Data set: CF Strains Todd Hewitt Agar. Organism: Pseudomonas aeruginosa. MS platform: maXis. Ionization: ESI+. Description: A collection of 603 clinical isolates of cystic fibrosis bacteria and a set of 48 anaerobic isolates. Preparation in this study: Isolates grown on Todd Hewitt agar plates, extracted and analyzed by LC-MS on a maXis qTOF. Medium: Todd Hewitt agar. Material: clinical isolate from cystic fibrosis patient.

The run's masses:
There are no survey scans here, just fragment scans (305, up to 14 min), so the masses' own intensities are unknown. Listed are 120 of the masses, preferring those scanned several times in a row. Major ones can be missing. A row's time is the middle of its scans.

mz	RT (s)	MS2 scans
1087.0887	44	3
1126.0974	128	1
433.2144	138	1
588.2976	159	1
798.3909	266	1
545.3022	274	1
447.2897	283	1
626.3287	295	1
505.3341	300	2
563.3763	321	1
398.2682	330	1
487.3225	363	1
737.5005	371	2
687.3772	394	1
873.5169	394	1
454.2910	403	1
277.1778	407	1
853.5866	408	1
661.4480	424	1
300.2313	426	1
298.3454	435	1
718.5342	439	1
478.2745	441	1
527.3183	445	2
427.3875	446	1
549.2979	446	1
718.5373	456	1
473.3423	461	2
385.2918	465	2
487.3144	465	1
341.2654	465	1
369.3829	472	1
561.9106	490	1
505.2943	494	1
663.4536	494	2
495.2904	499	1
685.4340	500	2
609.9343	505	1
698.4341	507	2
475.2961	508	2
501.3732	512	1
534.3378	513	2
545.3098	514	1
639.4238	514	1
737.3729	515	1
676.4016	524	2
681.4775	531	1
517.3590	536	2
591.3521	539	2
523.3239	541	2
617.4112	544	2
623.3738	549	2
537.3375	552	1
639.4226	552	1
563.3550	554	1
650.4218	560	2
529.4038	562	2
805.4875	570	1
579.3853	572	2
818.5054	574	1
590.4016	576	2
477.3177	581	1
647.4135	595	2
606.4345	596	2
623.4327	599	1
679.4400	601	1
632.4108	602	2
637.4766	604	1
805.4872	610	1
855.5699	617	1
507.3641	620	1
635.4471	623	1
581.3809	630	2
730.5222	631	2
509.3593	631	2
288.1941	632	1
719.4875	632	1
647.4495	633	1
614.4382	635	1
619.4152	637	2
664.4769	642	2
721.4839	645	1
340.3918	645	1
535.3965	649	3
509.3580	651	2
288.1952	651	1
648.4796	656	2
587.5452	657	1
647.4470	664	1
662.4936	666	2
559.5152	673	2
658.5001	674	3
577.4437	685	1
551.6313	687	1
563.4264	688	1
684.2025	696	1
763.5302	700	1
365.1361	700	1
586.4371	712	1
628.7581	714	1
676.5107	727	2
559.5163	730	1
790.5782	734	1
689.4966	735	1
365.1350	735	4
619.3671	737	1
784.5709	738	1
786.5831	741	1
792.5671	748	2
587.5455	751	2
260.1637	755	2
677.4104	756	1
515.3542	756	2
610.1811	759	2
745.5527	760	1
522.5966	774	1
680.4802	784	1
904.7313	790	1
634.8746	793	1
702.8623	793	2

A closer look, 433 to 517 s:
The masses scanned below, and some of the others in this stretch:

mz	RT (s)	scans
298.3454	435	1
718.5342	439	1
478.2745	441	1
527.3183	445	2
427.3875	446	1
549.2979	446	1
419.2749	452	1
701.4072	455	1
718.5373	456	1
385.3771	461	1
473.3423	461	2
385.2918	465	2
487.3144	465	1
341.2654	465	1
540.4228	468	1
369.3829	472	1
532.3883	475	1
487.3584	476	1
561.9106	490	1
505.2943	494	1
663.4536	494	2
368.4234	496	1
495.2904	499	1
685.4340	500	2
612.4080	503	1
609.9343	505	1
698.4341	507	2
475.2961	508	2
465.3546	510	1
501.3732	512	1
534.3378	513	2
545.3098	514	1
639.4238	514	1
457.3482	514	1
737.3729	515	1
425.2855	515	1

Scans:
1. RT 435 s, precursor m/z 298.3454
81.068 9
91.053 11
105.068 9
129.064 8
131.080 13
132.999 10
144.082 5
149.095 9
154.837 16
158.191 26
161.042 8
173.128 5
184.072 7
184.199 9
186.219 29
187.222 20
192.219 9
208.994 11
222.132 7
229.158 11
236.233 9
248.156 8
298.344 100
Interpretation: Tentative composition C20H44N+. This scan alone may not settle the call.

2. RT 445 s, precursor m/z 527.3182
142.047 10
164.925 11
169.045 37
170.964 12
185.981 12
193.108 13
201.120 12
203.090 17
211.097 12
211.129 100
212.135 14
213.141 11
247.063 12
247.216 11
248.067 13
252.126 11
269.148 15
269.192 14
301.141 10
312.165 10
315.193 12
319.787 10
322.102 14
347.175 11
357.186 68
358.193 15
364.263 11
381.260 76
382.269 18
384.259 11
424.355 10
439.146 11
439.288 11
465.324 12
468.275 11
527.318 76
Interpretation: Tentatively Rha-C10-C10, CCCCCCCC(CC(=O)O)OC(=O)CC(CCCCCCC)OC1OC(C)C(O)C(O)C1O or a related isomer (C26H48O9, [M+Na]+). Estimated probability 0.52.
Peak formulas, by exact mass:
169.045: C6H10NaO4+
193.108: C8H17O5+
211.097: C11H15O4+
211.129: C10H20NaO3+
357.186: C16H30NaO7+
381.260: C20H38NaO5+
439.288: C21H43O9+
527.318: C26H48NaO9+ (precursor)

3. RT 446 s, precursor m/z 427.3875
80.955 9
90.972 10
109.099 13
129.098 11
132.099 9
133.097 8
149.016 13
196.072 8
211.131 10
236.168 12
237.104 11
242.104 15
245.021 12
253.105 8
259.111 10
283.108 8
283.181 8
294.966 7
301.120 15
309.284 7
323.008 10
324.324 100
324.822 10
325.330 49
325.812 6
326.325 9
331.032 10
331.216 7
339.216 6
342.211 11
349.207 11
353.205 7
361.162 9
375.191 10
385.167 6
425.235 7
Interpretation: Tentative composition C25H51N2O3+. Much of the strong signal is not assigned to this ion.

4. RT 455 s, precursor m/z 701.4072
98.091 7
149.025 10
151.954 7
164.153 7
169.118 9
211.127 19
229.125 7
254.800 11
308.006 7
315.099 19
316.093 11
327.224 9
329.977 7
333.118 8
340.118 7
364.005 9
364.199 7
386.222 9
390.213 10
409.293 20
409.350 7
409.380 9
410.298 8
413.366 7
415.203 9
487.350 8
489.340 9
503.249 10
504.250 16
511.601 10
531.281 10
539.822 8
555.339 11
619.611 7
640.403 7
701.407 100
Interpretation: Tentative composition C34H62NaO13+. This scan alone may not settle the call.

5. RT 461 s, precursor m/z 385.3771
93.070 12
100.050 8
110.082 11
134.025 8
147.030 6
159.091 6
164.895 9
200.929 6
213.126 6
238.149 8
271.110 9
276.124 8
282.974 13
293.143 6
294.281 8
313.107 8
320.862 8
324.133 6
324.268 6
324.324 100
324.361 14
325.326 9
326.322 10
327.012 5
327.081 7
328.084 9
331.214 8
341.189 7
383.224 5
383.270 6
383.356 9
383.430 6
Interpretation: Tentative composition C23H49N2O2+. This scan alone may not settle the call. Estimated probability 0.71.
Peak formulas, by exact mass:
93.070: C7H9+
324.324: C21H42NO+
324.361: C22H46N+

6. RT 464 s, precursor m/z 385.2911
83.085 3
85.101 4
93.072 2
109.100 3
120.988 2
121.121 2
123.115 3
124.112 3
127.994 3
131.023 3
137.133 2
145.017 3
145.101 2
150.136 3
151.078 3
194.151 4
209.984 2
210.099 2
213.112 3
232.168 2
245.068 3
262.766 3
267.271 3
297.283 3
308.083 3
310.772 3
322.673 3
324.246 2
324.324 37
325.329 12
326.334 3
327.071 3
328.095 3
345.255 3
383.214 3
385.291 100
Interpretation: By mass alone: 145.101 C11H13+, 137.133 C10H17+, 124.112 C8H14N+, 85.101 C6H13+, 83.085 C6H11+.

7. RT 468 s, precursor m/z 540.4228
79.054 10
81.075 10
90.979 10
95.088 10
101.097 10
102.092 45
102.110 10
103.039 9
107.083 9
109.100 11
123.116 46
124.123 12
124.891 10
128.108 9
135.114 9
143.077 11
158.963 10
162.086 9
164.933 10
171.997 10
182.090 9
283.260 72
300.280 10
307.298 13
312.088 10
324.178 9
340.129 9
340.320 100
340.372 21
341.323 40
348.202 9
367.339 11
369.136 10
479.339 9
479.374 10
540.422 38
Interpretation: Tentative composition C31H58NO6+. This scan alone may not settle the call. Estimated probability 0.88.
Peak formulas, by exact mass:
79.054: C6H7+
101.097: C6H13O+
102.092: C5H12NO+
103.039: C4H7O3+
109.100: C8H13+
123.116: C9H15+
307.298: C21H39O+
340.320: C21H42NO2+
479.374: C29H51O5+
540.422: C31H58NO6+ (precursor)

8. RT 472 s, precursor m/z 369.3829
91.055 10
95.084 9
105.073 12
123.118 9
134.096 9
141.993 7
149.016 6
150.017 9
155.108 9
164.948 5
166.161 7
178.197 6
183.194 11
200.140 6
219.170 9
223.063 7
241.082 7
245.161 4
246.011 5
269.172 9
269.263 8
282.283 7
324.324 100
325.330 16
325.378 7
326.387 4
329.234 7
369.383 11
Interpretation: Tentative composition C23H49N2O+. Estimated probability 0.69.
Peak formulas, by exact mass:
95.084: C7H11+
324.324: C21H42NO+
369.383: C23H49N2O+ (precursor)
Ranked candidates for C23H48N2O [M+H]+:
Stearamidopropyl dimethylamine, CCCCCCCCCCCCCCCCCC(=O)NCCCN(C)C (0.32)
N-[3-(dimethylamino)propyl]-16-methylheptadecanamide, CC(C)CCCCCCCCCCCCCCC(=O)NCCCN(C)C (0.09)
something else (0.59)

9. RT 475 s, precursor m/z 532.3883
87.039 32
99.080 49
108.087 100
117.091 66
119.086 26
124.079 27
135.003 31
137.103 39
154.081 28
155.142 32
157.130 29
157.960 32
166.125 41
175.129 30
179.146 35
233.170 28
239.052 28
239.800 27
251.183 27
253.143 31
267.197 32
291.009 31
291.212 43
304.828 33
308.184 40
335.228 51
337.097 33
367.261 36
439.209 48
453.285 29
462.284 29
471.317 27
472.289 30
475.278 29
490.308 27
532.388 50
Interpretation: By mass alone: 119.086 C9H11+, 117.091 C6H13O2+.

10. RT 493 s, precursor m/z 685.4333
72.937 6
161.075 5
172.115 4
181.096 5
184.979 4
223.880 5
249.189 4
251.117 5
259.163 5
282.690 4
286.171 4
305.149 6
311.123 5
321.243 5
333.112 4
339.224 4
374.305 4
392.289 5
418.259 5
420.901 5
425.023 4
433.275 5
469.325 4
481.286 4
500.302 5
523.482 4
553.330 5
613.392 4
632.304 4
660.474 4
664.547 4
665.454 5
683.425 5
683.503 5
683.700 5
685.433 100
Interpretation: The ion is C42H63NaO4P+. This ion alone may not settle the call.

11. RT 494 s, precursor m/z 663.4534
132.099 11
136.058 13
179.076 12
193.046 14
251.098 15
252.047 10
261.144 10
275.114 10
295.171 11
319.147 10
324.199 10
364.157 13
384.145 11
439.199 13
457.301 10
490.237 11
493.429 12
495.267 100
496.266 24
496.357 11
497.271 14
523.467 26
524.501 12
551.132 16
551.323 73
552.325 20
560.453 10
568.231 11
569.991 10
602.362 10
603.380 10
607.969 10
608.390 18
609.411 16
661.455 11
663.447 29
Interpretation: Tentatively Tris(2,4-di-tert-butylphenyl)phosphate, CC(C)(C)c1ccc(OP(=O)(Oc2ccc(C(C)(C)C)cc2C(C)(C)C)Oc2ccc(C(C)(C)C)cc2C(C)(C)C)c(C(C)(C)C)c1 (C42H63O4P, [M+H]+).

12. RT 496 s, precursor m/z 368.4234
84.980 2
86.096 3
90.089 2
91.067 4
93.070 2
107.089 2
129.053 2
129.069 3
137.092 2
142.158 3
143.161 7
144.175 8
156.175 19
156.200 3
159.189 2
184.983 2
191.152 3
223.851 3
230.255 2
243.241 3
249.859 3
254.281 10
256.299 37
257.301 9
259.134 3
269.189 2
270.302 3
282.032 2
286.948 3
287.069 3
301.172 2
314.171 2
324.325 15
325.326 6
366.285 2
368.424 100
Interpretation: C25H54N+; most likely C25H54N as [M]+. No structure assigned. Estimated probability 0.90. Likely class: Organonitrogen compounds.
Peak formulas, by exact mass:
86.096: C5H12N+
142.158: C9H20N+
144.175: C9H22N+
156.175: C10H22N+
256.299: C17H38N+
368.424: C25H54N+ (precursor)
Ranked candidates for C25H54N [M]+:
methyltrioctylammonium, CCCCCCCC[N+](C)(CCCCCCCC)CCCCCCCC (0.49)
something else (0.51)

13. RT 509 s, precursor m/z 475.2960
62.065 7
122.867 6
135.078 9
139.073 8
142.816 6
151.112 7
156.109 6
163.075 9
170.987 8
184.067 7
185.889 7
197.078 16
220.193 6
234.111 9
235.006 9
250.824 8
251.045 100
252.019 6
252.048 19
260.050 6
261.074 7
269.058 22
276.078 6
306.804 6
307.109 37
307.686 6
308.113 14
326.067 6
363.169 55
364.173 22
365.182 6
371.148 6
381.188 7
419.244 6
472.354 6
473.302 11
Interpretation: Tentative composition C28H44O4P+. Estimated probability 0.84. Likely class: Organic phosphoric acids and derivatives.
Peak formulas, by exact mass:
151.112: C10H15O+
251.045: C12H12O4P+
307.109: C16H20O4P+
363.169: C20H28O4P+
Ranked candidates for C28H43O4P [M+H]+:
CC(C)(C)CC(C)(C)c1ccc(OP(=O)(O)Oc2ccc(C(C)(C)CC(C)(C)C)cc2)cc1 (0.20)
bis(4-tert-butylphenyl) 2-ethylhexyl phosphate, CCCCC(CC)COP(=O)(Oc1ccc(C(C)(C)C)cc1)Oc1ccc(C(C)(C)C)cc1 (0.17)
something else (0.63)

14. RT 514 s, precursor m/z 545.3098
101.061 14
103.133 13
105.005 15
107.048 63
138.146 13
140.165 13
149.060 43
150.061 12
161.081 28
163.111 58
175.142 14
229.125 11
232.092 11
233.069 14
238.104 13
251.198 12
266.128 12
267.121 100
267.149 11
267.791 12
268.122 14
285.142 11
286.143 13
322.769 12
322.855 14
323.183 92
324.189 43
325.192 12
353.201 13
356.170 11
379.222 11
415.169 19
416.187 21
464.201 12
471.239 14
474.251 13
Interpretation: Tentative composition C31H45O8+. Estimated probability 0.84.
Peak formulas, by exact mass:
101.061: C5H9O2+
107.048: C7H7O+
149.060: C9H9O2+
161.081: C7H13O4+
163.111: C11H15O+
251.198: C16H27O2+
267.121: C14H19O5+
323.183: C18H27O5+
471.239: C27H35O7+
Ranked candidates for C31H44O8 [M+H]+:
CC(C)(C)c1cc(CCC(=O)OCC(CO)(CO)COC(=O)CCc2ccc(O)c(C(C)(C)C)c2)ccc1O (0.32)
something else (0.68)

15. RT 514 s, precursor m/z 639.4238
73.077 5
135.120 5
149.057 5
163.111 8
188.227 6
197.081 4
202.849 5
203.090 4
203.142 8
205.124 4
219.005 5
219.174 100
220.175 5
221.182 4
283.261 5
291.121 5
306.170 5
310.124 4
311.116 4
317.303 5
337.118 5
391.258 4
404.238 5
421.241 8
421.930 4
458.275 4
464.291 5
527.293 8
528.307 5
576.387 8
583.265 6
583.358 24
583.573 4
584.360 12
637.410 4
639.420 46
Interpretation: Tentative composition C39H59O7+. This ion alone may not settle the call. Estimated probability 0.67.
Peak formulas, by exact mass:
163.111: C11H15O+
197.081: C10H13O4+
203.090: C9H15O5+
203.142: C14H19O+
219.174: C15H23O+
283.261: C18H35O2+
291.121: C16H19O5+
317.303: C19H41O3+
583.358: C35H51O7+
639.420: C39H59O7+ (precursor)

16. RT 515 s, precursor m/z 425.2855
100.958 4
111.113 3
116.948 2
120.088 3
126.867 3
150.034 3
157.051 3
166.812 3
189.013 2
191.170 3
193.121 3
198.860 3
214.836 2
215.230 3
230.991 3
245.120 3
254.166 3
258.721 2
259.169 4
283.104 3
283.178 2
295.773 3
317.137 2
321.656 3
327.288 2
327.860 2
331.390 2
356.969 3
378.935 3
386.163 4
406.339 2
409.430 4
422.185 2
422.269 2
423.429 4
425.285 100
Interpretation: Tentative composition C22H42NaO6+. This scan alone may not settle the call.

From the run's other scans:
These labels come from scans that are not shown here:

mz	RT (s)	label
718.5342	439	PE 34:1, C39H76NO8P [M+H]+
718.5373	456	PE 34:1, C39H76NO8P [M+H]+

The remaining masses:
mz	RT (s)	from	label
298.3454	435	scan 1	tentatively C20H44N+
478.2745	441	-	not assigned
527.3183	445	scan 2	tentatively Rha-C10-C10 or an isomer, C26H48O9 [M+Na]+
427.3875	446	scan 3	tentatively C25H51N2O3+ (the spectrum may be mixed)
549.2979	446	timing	probably [M+2Na-H]+ of the molecule that gives 527.3183 (tentatively Rha-C10-C10 or an isomer)
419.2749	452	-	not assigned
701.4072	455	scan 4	tentatively C34H62NaO13+
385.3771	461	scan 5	tentatively C23H49N2O2+
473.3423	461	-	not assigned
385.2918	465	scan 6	not assigned
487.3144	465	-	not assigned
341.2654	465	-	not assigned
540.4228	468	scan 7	tentatively C31H58NO6+
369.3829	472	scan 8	tentatively C23H49N2O+
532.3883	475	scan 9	not assigned
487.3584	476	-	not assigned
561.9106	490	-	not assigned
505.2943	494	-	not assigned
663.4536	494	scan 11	tentatively Tris(2,4-di-tert-butylphenyl)phosphate, C42H63O4P [M+H]+, usually a lab contaminant
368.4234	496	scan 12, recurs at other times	probably C25H54N [M]+ (perhaps background, or a peak's tail)
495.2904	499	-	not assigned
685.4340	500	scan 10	probably C42H63NaO4P+
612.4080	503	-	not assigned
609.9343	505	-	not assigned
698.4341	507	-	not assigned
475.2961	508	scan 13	tentatively C28H44O4P+
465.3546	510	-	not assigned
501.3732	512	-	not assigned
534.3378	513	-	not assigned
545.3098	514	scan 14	tentatively C31H45O8+
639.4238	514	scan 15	tentatively C39H59O7+
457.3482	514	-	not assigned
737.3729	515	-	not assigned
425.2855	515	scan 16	tentatively C22H42NaO6+

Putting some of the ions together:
- At 445 s, 2 masses probably come from one molecule, tentatively Rha-C10-C10 or an isomer (C26H48O9): 527.3183 [M+Na]+ and 549.2979 [M+2Na-H]+.